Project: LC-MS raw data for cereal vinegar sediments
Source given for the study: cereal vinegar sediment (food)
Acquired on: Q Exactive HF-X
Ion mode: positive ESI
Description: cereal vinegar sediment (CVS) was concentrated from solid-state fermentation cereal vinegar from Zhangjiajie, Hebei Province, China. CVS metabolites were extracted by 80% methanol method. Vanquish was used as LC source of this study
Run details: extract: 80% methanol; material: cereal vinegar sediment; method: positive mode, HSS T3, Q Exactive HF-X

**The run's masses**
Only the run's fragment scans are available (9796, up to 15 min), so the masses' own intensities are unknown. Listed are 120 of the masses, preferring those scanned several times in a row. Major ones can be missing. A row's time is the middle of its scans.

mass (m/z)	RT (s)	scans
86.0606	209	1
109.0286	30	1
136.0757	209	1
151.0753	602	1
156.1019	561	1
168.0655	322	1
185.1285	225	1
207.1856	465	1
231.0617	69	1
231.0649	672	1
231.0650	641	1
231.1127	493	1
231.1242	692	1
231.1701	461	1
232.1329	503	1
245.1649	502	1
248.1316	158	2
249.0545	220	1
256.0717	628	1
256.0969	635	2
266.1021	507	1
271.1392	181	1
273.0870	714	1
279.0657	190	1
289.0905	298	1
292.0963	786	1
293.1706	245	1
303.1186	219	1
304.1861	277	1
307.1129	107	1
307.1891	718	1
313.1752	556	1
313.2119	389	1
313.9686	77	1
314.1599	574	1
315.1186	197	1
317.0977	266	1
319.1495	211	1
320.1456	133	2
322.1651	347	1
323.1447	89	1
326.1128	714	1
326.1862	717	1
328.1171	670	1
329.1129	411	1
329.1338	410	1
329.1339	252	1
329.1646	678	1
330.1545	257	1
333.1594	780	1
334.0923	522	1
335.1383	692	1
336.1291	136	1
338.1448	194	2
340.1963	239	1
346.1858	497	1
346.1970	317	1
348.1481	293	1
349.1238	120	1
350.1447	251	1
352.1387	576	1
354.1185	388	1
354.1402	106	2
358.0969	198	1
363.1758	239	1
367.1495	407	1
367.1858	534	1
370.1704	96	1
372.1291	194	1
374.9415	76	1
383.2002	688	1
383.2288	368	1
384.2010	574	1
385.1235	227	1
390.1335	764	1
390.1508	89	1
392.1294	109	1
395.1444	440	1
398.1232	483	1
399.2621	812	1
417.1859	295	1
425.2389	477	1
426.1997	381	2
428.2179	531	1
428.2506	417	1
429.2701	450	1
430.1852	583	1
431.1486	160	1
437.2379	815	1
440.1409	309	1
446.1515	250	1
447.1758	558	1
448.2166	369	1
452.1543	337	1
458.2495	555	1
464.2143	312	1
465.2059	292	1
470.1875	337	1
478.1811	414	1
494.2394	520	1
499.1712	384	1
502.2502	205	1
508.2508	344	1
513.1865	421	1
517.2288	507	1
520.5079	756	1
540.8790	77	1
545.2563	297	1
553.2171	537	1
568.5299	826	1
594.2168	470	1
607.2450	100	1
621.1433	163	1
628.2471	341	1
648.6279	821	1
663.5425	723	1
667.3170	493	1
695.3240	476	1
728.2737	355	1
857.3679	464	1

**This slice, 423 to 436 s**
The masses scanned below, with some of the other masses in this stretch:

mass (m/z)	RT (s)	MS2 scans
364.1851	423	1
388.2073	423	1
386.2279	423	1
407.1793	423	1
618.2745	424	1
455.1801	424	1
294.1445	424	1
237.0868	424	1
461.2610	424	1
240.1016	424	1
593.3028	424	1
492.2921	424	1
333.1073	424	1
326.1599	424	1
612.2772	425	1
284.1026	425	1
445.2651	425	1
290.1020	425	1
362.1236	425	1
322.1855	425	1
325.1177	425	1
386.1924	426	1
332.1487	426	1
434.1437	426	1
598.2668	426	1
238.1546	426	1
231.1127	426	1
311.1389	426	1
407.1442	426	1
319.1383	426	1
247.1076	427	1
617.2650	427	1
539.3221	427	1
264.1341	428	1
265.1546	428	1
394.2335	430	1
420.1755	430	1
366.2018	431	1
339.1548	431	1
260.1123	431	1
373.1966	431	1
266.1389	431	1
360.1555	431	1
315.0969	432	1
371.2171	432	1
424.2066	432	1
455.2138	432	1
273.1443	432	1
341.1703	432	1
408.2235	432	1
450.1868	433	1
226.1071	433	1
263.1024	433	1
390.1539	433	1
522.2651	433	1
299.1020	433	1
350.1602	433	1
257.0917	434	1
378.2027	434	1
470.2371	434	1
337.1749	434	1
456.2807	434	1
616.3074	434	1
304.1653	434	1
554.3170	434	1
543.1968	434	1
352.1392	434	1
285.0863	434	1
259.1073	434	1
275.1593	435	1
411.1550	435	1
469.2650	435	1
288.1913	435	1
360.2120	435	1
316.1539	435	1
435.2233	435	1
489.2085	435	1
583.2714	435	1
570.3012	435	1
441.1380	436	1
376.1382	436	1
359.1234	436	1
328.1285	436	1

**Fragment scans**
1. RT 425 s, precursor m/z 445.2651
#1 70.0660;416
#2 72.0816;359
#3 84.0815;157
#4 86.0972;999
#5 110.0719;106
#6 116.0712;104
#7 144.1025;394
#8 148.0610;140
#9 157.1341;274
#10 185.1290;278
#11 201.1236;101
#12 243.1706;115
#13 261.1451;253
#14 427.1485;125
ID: Tentative composition C20H37N4O7+.
Annotated peaks:
- 261.1451 C11H21N2O5+
- 243.1706 C12H23N2O3+
- 201.1236 C9H17N2O3+
- 185.1290 C9H17N2O2+
- 157.1341 C8H17N2O+
- 148.0610 C5H10NO4+
- 144.1025 C7H14NO2+
- 116.0712 C5H10NO2+
- 110.0719 C5H8N3+
- 86.0972 C5H12N+
- 84.0815 C5H10N+
- 72.0816 C4H10N+
- 70.0660 C4H8N+

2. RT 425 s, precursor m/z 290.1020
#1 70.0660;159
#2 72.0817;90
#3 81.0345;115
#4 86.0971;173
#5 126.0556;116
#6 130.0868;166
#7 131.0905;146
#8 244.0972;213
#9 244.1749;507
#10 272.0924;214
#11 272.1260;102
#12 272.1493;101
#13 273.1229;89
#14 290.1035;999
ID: Tentative composition C15H16NO5+.

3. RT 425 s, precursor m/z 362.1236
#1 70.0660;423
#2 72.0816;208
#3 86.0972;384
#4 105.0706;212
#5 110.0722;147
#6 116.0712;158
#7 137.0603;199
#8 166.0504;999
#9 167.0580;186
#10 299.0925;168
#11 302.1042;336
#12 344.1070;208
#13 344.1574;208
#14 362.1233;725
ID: Ion C18H20NO7+, likely [M+H]+ of C18H19NO7; structure open.
Annotated peaks:
- 362.1233 C18H20NO7+ (precursor)
- 302.1042 C16H16NO5+
- 299.0925 C17H15O5+
- 167.0580 C8H9NO3+•
- 166.0504 C8H8NO3+
- 137.0603 C8H9O2+
- 116.0712 C5H10NO2+
- 105.0706 C8H9+
- 86.0972 C5H12N+
- 72.0816 C4H10N+
- 70.0660 C4H8N+

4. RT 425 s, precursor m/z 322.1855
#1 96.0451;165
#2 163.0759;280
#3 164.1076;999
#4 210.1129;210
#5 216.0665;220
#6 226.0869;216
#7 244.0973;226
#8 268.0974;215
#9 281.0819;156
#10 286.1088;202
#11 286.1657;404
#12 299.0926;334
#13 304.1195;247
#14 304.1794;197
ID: Tentative composition C14H28NO7+. This spectrum alone may not be enough to confirm it.
Annotated peaks:
- 286.1657 C14H24NO5+
- 210.1129 C11H16NO3+
- 164.1076 C10H14NO+
- 163.0759 C10H11O2+

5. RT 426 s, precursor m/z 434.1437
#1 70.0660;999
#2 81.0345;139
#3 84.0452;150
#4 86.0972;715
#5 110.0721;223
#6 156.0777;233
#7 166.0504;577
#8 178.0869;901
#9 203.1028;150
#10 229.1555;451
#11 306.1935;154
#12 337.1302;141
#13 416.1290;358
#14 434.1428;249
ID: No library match. No formula scored well. By mass alone: 156.0777 C6H10N3O2+, 110.0721 C5H8N3+, 86.0972 C5H12N+, 84.0452 C4H6NO+, 81.0345 C5H5O+, 70.0660 C4H8N+.

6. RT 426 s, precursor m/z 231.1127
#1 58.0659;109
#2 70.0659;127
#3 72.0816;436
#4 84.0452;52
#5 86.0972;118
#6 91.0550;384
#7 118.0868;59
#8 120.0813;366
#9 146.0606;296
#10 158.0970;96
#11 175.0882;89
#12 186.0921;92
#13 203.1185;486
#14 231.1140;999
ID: The ion is C13H15N2O2+.
Annotated peaks:
- 231.1140 C13H15N2O2+ (precursor)
- 203.1185 C12H15N2O+
- 186.0921 C12H12NO+
- 175.0882 C10H11N2O+
- 158.0970 C11H12N+
- 146.0606 C9H8NO+
- 120.0813 C8H10N+
- 91.0550 C7H7+
- 84.0452 C4H6NO+
- 72.0816 C4H10N+
- 70.0659 C4H8N+
- 58.0659 C3H8N+

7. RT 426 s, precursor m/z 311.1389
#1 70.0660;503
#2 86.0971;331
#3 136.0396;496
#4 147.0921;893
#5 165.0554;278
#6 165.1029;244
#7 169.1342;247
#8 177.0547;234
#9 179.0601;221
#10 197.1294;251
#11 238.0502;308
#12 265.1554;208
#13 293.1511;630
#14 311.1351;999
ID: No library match. No formula scored well. By mass alone: 169.1342 C9H17N2O+, 165.1029 C9H13N2O+, 147.0921 C9H11N2+, 86.0971 C5H12N+, 70.0660 C4H8N+.

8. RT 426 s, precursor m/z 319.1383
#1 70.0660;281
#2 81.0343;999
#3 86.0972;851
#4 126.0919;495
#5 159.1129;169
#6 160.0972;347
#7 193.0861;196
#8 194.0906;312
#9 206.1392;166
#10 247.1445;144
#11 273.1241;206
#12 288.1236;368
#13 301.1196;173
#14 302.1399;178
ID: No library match. No formula scored well. By mass alone: 160.0972 C7H14NO3+, 126.0919 C7H12NO+, 86.0972 C5H12N+, 81.0343 C5H5O+, 70.0660 C4H8N+.

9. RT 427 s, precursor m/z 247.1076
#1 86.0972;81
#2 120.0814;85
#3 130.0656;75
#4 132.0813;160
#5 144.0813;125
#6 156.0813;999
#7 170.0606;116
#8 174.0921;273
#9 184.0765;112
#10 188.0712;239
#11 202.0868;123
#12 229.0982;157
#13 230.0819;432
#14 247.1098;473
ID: The ion is C13H15N2O3+. May be an in-source fragment.
Annotated peaks:
- 247.1098 C13H15N2O3+ (precursor)
- 230.0819 C13H12NO3+
- 229.0982 C13H13N2O2+
- 202.0868 C12H12NO2+
- 188.0712 C11H10NO2+
- 184.0765 C12H10NO+
- 174.0921 C11H12NO+
- 170.0606 C11H8NO+
- 156.0813 C11H10N+
- 144.0813 C10H10N+
- 132.0813 C9H10N+
- 130.0656 C9H8N+
- 120.0814 C8H10N+

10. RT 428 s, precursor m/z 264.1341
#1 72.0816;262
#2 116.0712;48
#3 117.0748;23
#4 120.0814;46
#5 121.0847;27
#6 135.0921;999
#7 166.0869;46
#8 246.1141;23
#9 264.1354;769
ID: Tentative composition C13H18N3O3+.
Annotated peaks:
- 264.1354 C13H18N3O3+ (precursor)
- 166.0869 C9H12NO2+
- 135.0921 C8H11N2+
- 120.0814 C8H10N+
- 116.0712 C5H10NO2+
- 72.0816 C4H10N+

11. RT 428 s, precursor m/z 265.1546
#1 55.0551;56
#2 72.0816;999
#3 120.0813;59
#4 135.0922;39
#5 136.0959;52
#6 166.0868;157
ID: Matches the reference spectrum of Valylphenylalanine. Formula C14H20N2O3, ion [M+H]+, structure CC(C)C(N)C(=O)NC(Cc1ccccc1)C(=O)O.
Annotated peaks:
- 166.0868 C9H12NO2+ (piece *NC(Cc1ccccc1)C(=O)O)
- 120.0813 C8H10N+ phenylalanine immonium
- 72.0816 C4H10N+ valine immonium
- 55.0551 C4H7+

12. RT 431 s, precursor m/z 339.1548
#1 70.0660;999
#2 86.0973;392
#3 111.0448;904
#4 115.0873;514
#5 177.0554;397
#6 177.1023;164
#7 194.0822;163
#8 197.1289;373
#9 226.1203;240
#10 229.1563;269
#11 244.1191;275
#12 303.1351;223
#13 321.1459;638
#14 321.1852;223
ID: Tentative composition C16H23N2O6+. This ion alone may not settle the call.
Annotated peaks:
- 321.1459 C16H21N2O5+
- 303.1351 C16H19N2O4+
- 244.1191 C11H18NO5+
- 226.1203 C12H18O4+•
- 197.1289 C10H17N2O2+
- 194.0822 C10H12NO3+
- 177.1023 C10H13N2O+
- 177.0554 C10H9O3+
- 115.0873 C5H11N2O+
- 111.0448 C6H7O2+
- 86.0973 C5H12N+
- 70.0660 C4H8N+

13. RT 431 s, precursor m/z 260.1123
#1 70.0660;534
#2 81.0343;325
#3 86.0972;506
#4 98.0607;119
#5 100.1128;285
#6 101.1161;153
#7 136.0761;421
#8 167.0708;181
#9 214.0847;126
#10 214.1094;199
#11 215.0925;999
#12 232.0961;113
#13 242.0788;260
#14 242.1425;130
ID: Tentative composition C11H18NO6+. This ion alone may not settle the call.
Annotated peaks:
- 242.0788 C11H14O6+•
- 215.0925 C10H15O5+
- 214.0847 C10H14O5+•
- 167.0708 C9H11O3+
- 136.0761 C8H10NO+
- 100.1128 C6H14N+
- 98.0607 C5H8NO+
- 86.0972 C5H12N+
- 81.0343 C5H5O+
- 70.0660 C4H8N+

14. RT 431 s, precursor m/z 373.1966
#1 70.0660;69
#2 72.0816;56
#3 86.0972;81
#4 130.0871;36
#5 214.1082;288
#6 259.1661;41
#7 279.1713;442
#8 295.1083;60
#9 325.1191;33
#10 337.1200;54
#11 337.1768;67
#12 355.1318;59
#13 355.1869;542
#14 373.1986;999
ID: Ion C17H29N2O7+, likely [M+H]+ of C17H28N2O7; structure open.
Annotated peaks:
- 373.1986 C17H29N2O7+ (precursor)
- 355.1869 C17H27N2O6+
- 337.1768 C17H25N2O5+
- 279.1713 C15H23N2O3+
- 259.1661 C12H23N2O4+
- 214.1082 C10H16NO4+
- 130.0871 C6H12NO2+
- 86.0972 C5H12N+
- 72.0816 C4H10N+
- 70.0660 C4H8N+

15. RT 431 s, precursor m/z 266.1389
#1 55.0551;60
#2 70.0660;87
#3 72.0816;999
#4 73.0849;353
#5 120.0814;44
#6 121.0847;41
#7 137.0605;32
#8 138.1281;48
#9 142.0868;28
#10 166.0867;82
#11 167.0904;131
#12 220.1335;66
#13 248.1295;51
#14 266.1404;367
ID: The ion is C14H20NO4+. Likely class: Carboxylic acids and derivatives.
Annotated peaks:
- 266.1404 C14H20NO4+ (precursor)
- 248.1295 C14H18NO3+
- 220.1335 C13H18NO2+
- 166.0867 C9H12NO2+
- 138.1281 C9H16N+
- 120.0814 C8H10N+
- 72.0816 C4H10N+
- 70.0660 C4H8N+
- 55.0551 C4H7+

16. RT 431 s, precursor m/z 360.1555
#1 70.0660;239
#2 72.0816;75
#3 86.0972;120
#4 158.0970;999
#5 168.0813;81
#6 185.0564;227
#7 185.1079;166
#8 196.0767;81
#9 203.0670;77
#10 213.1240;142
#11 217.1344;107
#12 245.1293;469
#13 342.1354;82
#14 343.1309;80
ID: Formula only (level 4): C18H21N3O5, [M+H]+.
Annotated peaks:
- 343.1309 C18H19N2O5+
- 245.1293 C14H17N2O2+
- 217.1344 C13H17N2O+
- 213.1240 C10H17N2O3+
- 203.0670 C7H11N2O5+
- 196.0767 C13H10NO+
- 185.1079 C12H13N2+
- 185.0564 C7H9N2O4+
- 168.0813 C12H10N+
- 158.0970 C11H12N+
- 86.0972 C5H12N+
- 72.0816 C4H10N+
- 70.0660 C4H8N+

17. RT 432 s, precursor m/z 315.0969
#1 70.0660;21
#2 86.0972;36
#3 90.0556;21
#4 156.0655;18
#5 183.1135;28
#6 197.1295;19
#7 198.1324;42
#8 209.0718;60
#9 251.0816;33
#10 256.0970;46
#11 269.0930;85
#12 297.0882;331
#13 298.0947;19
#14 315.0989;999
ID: Tentative composition C16H15N2O5+.
Annotated peaks:
- 315.0989 C16H15N2O5+ (precursor)
- 297.0882 C16H13N2O4+
- 269.0930 C15H13N2O3+
- 256.0970 C15H14NO3+
- 209.0718 C13H9N2O+
- 156.0655 C7H10NO3+
- 90.0556 C3H8NO2+
- 70.0660 C4H8N+

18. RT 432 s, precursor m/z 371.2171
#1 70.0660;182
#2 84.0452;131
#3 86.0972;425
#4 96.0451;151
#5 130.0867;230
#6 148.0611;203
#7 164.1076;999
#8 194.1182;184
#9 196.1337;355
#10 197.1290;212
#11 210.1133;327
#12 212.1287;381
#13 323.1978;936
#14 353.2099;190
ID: Ion C18H31N2O6+, likely [M+H]+ of C18H30N2O6; structure open.
Annotated peaks:
- 353.2099 C18H29N2O5+
- 323.1978 C17H27N2O4+
- 212.1287 C11H18NO3+
- 210.1133 C11H16NO3+
- 197.1290 C10H17N2O2+
- 196.1337 C11H18NO2+
- 194.1182 C11H16NO2+
- 164.1076 C10H14NO+
- 148.0611 C5H10NO4+
- 130.0867 C6H12NO2+
- 96.0451 C5H6NO+
- 86.0972 C5H12N+
- 84.0452 C4H6NO+
- 70.0660 C4H8N+

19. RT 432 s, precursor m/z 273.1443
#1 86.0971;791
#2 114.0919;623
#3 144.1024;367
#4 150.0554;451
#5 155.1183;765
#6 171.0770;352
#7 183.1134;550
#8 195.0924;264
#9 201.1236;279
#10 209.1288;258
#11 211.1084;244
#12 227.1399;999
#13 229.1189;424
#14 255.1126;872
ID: The ion is C12H21N2O5+.
Annotated peaks:
- 229.1189 C10H17N2O4+
- 227.1399 C11H19N2O3+
- 211.1084 C10H15N2O3+
- 209.1288 C11H17N2O2+
- 201.1236 C9H17N2O3+
- 183.1134 C9H15N2O2+
- 171.0770 C7H11N2O3+
- 155.1183 C8H15N2O+
- 150.0554 C8H8NO2+
- 144.1024 C7H14NO2+
- 114.0919 C6H12NO+
- 86.0971 C5H12N+

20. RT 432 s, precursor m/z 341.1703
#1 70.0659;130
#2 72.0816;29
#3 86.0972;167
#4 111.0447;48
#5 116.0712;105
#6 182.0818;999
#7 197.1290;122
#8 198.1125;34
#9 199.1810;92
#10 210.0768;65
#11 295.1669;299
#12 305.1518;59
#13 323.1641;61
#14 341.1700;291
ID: The ion is C16H25N2O6+.
Annotated peaks:
- 341.1700 C16H25N2O6+ (precursor)
- 305.1518 C16H21N2O4+
- 295.1669 C15H23N2O4+
- 210.0768 C10H12NO4+
- 197.1290 C10H17N2O2+
- 182.0818 C9H12NO3+
- 116.0712 C5H10NO2+
- 111.0447 C6H7O2+
- 86.0972 C5H12N+
- 70.0659 C4H8N+

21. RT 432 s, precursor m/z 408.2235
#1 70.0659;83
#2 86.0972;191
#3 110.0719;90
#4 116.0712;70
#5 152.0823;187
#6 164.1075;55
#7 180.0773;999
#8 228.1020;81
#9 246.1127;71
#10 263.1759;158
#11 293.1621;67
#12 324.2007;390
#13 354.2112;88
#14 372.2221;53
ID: Tentative composition C19H30N5O5+.
Annotated peaks:
- 293.1621 C14H21N4O3+
- 263.1759 C15H23N2O2+
- 180.0773 C8H10N3O2+
- 164.1075 C10H14NO+
- 152.0823 C7H10N3O+
- 116.0712 C5H10NO2+
- 110.0719 C5H8N3+
- 86.0972 C5H12N+
- 70.0659 C4H8N+
Ranked candidates for C19H29N5O5 [M+H]+:
- CC(=O)NC(Cc1cnc[nH]1)C(=O)NC(CC(C)C)C(=O)N1CCCC1C(=O)O (in silico) (0.08)
- CCC(C)C(NC(=O)C1CCCN1C(=O)C(Cc1cnc[nH]1)NC(C)=O)C(=O)O (0.06)
- COC(=O)C(NC(=O)C1CCCN1C(=O)C(Cc1cnc[nH]1)NC(C)=O)C(C)C (in silico) (0.04)
- other (0.82)

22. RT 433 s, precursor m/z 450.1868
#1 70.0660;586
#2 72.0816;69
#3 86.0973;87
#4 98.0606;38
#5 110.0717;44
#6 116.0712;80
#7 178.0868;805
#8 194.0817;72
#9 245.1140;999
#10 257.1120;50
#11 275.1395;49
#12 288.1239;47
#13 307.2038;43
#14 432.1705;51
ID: Ion C21H28N3O8+, likely [M+H]+ of C21H27N3O8; structure open.
Annotated peaks:
- 288.1239 C16H18NO4+
- 275.1395 C15H19N2O3+
- 245.1140 C10H17N2O5+
- 194.0817 C10H12NO3+
- 178.0868 C10H12NO2+
- 116.0712 C5H10NO2+
- 110.0717 C5H8N3+
- 86.0973 C5H12N+
- 72.0816 C4H10N+
- 70.0660 C4H8N+

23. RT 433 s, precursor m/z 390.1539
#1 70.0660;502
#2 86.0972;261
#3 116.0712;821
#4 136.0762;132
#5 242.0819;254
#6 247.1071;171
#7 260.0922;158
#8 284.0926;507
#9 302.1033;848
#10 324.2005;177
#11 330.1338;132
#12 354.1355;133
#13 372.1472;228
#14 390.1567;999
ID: Tentative composition C20H24NO7+.
Annotated peaks:
- 390.1567 C20H24NO7+ (precursor)
- 372.1472 C20H22NO6+
- 354.1355 C20H20NO5+
- 330.1338 C18H20NO5+
- 302.1033 C16H16NO5+
- 284.0926 C16H14NO4+
- 260.0922 C14H14NO4+
- 242.0819 C14H12NO3+
- 136.0762 C8H10NO+
- 116.0712 C5H10NO2+
- 86.0972 C5H12N+
- 70.0660 C4H8N+

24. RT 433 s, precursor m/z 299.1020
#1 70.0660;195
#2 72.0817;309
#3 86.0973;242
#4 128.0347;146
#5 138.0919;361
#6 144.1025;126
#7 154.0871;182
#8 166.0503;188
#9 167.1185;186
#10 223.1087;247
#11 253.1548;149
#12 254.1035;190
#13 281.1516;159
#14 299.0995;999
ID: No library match. Tentative formulas, best first: C16H15N2O4+ 0.28. By mass alone: 154.0871 C8H12NO2+, 144.1025 C7H14NO2+, 138.0919 C8H12NO+, 128.0347 C5H6NO3+, 86.0973 C5H12N+, 72.0817 C4H10N+, 70.0660 C4H8N+.

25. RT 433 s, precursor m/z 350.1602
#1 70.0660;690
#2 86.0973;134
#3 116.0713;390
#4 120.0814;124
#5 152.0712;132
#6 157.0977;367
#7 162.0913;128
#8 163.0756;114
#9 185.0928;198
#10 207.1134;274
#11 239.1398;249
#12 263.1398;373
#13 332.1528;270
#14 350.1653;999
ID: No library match. Tentative formulas, best first: C10H30N3O6P2+ 0.41. By mass alone: 157.0977 C7H13N2O2+, 152.0712 C8H10NO2+, 120.0814 C8H10N+, 116.0713 C5H10NO2+, 86.0973 C5H12N+, 70.0660 C4H8N+.

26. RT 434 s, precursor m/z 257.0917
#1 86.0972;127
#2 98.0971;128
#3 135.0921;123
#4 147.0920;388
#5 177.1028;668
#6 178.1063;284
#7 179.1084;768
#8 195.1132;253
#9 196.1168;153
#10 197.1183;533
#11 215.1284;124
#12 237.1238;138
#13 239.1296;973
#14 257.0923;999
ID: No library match. No formula scored well. By mass alone: 147.0920 C9H11N2+, 135.0921 C8H11N2+, 98.0971 C6H12N+, 86.0972 C5H12N+.

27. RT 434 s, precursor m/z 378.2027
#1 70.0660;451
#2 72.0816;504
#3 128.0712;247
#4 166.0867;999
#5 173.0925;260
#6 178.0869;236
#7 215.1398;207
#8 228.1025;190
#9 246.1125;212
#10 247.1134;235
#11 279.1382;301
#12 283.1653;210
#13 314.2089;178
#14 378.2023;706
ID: Tentative composition C19H28N3O5+. This ion alone may not settle the call.
Annotated peaks:
- 378.2023 C19H28N3O5+ (precursor)
- 279.1382 C17H17N3O+•
- 247.1134 C18H15O+
- 228.1025 C14H14NO2+
- 215.1398 C10H19N2O3+
- 178.0869 C10H12NO2+
- 173.0925 C7H13N2O3+
- 166.0867 C9H12NO2+
- 128.0712 C6H10NO2+
- 72.0816 C4H10N+
- 70.0660 C4H8N+

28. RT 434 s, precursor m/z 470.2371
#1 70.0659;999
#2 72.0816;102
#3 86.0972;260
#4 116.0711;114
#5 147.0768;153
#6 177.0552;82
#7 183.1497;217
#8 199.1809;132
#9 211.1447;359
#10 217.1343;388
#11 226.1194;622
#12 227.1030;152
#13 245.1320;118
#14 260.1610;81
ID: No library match. No formula scored well. By mass alone: 147.0768 C5H11N2O3+, 116.0711 C5H10NO2+, 86.0972 C5H12N+, 72.0816 C4H10N+, 70.0659 C4H8N+.

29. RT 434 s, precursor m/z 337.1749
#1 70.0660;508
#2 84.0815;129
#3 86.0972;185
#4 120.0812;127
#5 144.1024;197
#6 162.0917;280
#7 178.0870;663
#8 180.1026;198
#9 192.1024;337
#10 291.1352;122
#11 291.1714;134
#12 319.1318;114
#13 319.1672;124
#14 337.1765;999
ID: Ion C17H25N2O5+, likely [M+H]+ of C17H24N2O5; structure open.
Annotated peaks:
- 337.1765 C17H25N2O5+ (precursor)
- 319.1672 C17H23N2O4+
- 291.1714 C16H23N2O3+
- 291.1352 C15H19N2O4+
- 192.1024 C11H14NO2+
- 180.1026 C10H14NO2+
- 178.0870 C10H12NO2+
- 162.0917 C10H12NO+
- 144.1024 C7H14NO2+
- 120.0812 C8H10N+
- 86.0972 C5H12N+
- 84.0815 C5H10N+
- 70.0660 C4H8N+

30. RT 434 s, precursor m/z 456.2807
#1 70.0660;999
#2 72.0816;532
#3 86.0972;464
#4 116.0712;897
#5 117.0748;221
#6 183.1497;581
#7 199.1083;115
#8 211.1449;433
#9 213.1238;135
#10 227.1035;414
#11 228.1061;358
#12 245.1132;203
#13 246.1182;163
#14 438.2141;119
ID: Ion C21H38N5O6+, likely [M+H]+ of C21H37N5O6; structure open. A better scan would help confirm this.
Annotated peaks:
- 245.1132 C8H15N5O4+•
- 227.1035 C10H15N2O4+
- 213.1238 C10H17N2O3+
- 211.1449 C11H19N2O2+
- 199.1083 C9H15N2O3+
- 183.1497 C10H19N2O+
- 116.0712 C5H10NO2+
- 86.0972 C5H12N+
- 72.0816 C4H10N+
- 70.0660 C4H8N+

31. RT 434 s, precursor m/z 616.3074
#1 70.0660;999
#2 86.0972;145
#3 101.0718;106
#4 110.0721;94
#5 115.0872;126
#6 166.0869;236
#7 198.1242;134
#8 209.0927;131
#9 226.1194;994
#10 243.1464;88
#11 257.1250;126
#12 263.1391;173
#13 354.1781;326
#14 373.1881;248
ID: [M+H]+ of C29H41N7O8; a weak lead is NC(=O)CCC(NC(=O)C1CCCN1)C(=O)NC(CCC(N)=O)C(=O)N1CCCC1C(=O)NC(Cc1ccccc1)C(=O)O or something close to it.
Annotated peaks:
- 354.1781 C15H24N5O5+
- 263.1391 C12H17N5O2+•
- 243.1464 C10H19N4O3+
- 226.1194 C10H16N3O3+
- 209.0927 C10H13N2O3+
- 198.1242 C9H16N3O2+
- 166.0869 C9H12NO2+
- 115.0872 C5H11N2O+
- 110.0721 C5H8N3+
- 101.0718 C4H9N2O+
- 86.0972 C5H12N+
- 70.0660 C4H8N+

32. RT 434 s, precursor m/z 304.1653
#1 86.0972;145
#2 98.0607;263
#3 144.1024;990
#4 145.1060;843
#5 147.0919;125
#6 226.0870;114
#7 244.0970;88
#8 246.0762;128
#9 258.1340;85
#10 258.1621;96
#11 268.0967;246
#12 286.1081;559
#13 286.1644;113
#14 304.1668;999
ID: Ion C16H22N3O3+, likely [M+H]+ of C16H21N3O3; structure open.

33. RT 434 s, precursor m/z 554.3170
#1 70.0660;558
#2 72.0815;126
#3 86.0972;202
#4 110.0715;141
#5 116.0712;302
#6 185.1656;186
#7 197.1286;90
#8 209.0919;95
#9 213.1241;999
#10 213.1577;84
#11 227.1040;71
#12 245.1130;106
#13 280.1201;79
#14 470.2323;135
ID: Tentative composition C26H44N5O8+. A better scan would help confirm this.
Annotated peaks:
- 245.1130 C8H15N5O4+•
- 227.1040 C10H15N2O4+
- 213.1241 C10H17N2O3+
- 197.1286 C10H17N2O2+
- 185.1656 C10H21N2O+
- 116.0712 C5H10NO2+
- 110.0715 C5H8N3+
- 86.0972 C5H12N+
- 72.0815 C4H10N+
- 70.0660 C4H8N+

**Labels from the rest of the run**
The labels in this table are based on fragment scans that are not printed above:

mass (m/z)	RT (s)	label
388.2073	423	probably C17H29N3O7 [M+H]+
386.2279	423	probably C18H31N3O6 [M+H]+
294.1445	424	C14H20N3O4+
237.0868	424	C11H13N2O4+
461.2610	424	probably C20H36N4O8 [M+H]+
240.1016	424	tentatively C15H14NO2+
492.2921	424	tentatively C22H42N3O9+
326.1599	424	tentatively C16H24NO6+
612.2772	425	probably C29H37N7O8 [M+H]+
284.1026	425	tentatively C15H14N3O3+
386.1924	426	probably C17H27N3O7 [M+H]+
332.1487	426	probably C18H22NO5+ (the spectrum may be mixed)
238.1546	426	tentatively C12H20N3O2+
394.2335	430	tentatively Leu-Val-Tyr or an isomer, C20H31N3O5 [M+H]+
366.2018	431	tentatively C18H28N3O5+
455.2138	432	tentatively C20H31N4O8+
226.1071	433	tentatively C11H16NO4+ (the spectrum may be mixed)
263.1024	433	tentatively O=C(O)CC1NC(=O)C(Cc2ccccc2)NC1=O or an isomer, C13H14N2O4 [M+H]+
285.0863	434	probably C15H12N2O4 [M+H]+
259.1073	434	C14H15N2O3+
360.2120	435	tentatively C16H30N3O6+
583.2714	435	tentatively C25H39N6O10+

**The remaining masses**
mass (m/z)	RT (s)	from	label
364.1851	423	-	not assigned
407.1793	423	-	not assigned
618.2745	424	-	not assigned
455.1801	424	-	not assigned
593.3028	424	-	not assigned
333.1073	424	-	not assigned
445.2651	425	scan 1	tentatively C20H37N4O7+
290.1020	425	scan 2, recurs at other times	tentatively C15H16NO5+ (perhaps background, or a peak's tail)
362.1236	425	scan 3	probably C18H19NO7 [M+H]+
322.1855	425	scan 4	tentatively C14H28NO7+
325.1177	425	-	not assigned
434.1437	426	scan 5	not assigned
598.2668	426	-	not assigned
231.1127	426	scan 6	C13H15N2O2+
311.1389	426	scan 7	not assigned
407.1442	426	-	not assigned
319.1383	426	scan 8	not assigned
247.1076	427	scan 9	C13H15N2O3+
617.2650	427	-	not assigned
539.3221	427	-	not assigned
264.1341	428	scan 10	tentatively C13H18N3O3+
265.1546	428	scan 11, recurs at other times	putatively Valylphenylalanine, C14H20N2O3 [M+H]+ (perhaps background, or a peak's tail)
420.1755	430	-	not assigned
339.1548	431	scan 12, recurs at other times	tentatively C16H23N2O6+ (perhaps background, or a peak's tail)
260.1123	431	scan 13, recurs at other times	tentatively C11H18NO6+ (perhaps background, or a peak's tail)
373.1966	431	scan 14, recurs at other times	probably C17H28N2O7 [M+H]+ (perhaps background, or a peak's tail)
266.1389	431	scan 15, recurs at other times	C14H20NO4+ (perhaps background, or a peak's tail)
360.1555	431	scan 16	probably C18H21N3O5 [M+H]+
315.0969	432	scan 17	tentatively C16H15N2O5+
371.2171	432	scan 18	probably C18H30N2O6 [M+H]+
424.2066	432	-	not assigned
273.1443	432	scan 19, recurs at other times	C12H21N2O5+ (perhaps background, or a peak's tail)
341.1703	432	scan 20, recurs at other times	C16H25N2O6+ (perhaps background, or a peak's tail)
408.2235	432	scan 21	tentatively C19H30N5O5+
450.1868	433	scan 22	probably C21H27N3O8 [M+H]+
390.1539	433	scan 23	tentatively C20H24NO7+
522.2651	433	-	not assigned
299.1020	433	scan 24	not assigned
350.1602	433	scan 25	not assigned
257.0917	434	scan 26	not assigned
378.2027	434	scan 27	tentatively C19H28N3O5+
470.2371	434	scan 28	not assigned
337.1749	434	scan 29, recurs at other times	probably C17H24N2O5 [M+H]+ (perhaps background, or a peak's tail)
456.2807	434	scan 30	probably C21H37N5O6 [M+H]+
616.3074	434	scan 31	tentatively NC(=O)CCC(NC(=O)C1CCCN1)C(=O)NC(CCC(N)=O)C(=O)N1CCCC1C(=O)NC(Cc1ccccc1)C(=O)O or an isomer, C29H41N7O8 [M+H]+
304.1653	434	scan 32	probably C16H21N3O3 [M+H]+
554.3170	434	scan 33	tentatively C26H44N5O8+
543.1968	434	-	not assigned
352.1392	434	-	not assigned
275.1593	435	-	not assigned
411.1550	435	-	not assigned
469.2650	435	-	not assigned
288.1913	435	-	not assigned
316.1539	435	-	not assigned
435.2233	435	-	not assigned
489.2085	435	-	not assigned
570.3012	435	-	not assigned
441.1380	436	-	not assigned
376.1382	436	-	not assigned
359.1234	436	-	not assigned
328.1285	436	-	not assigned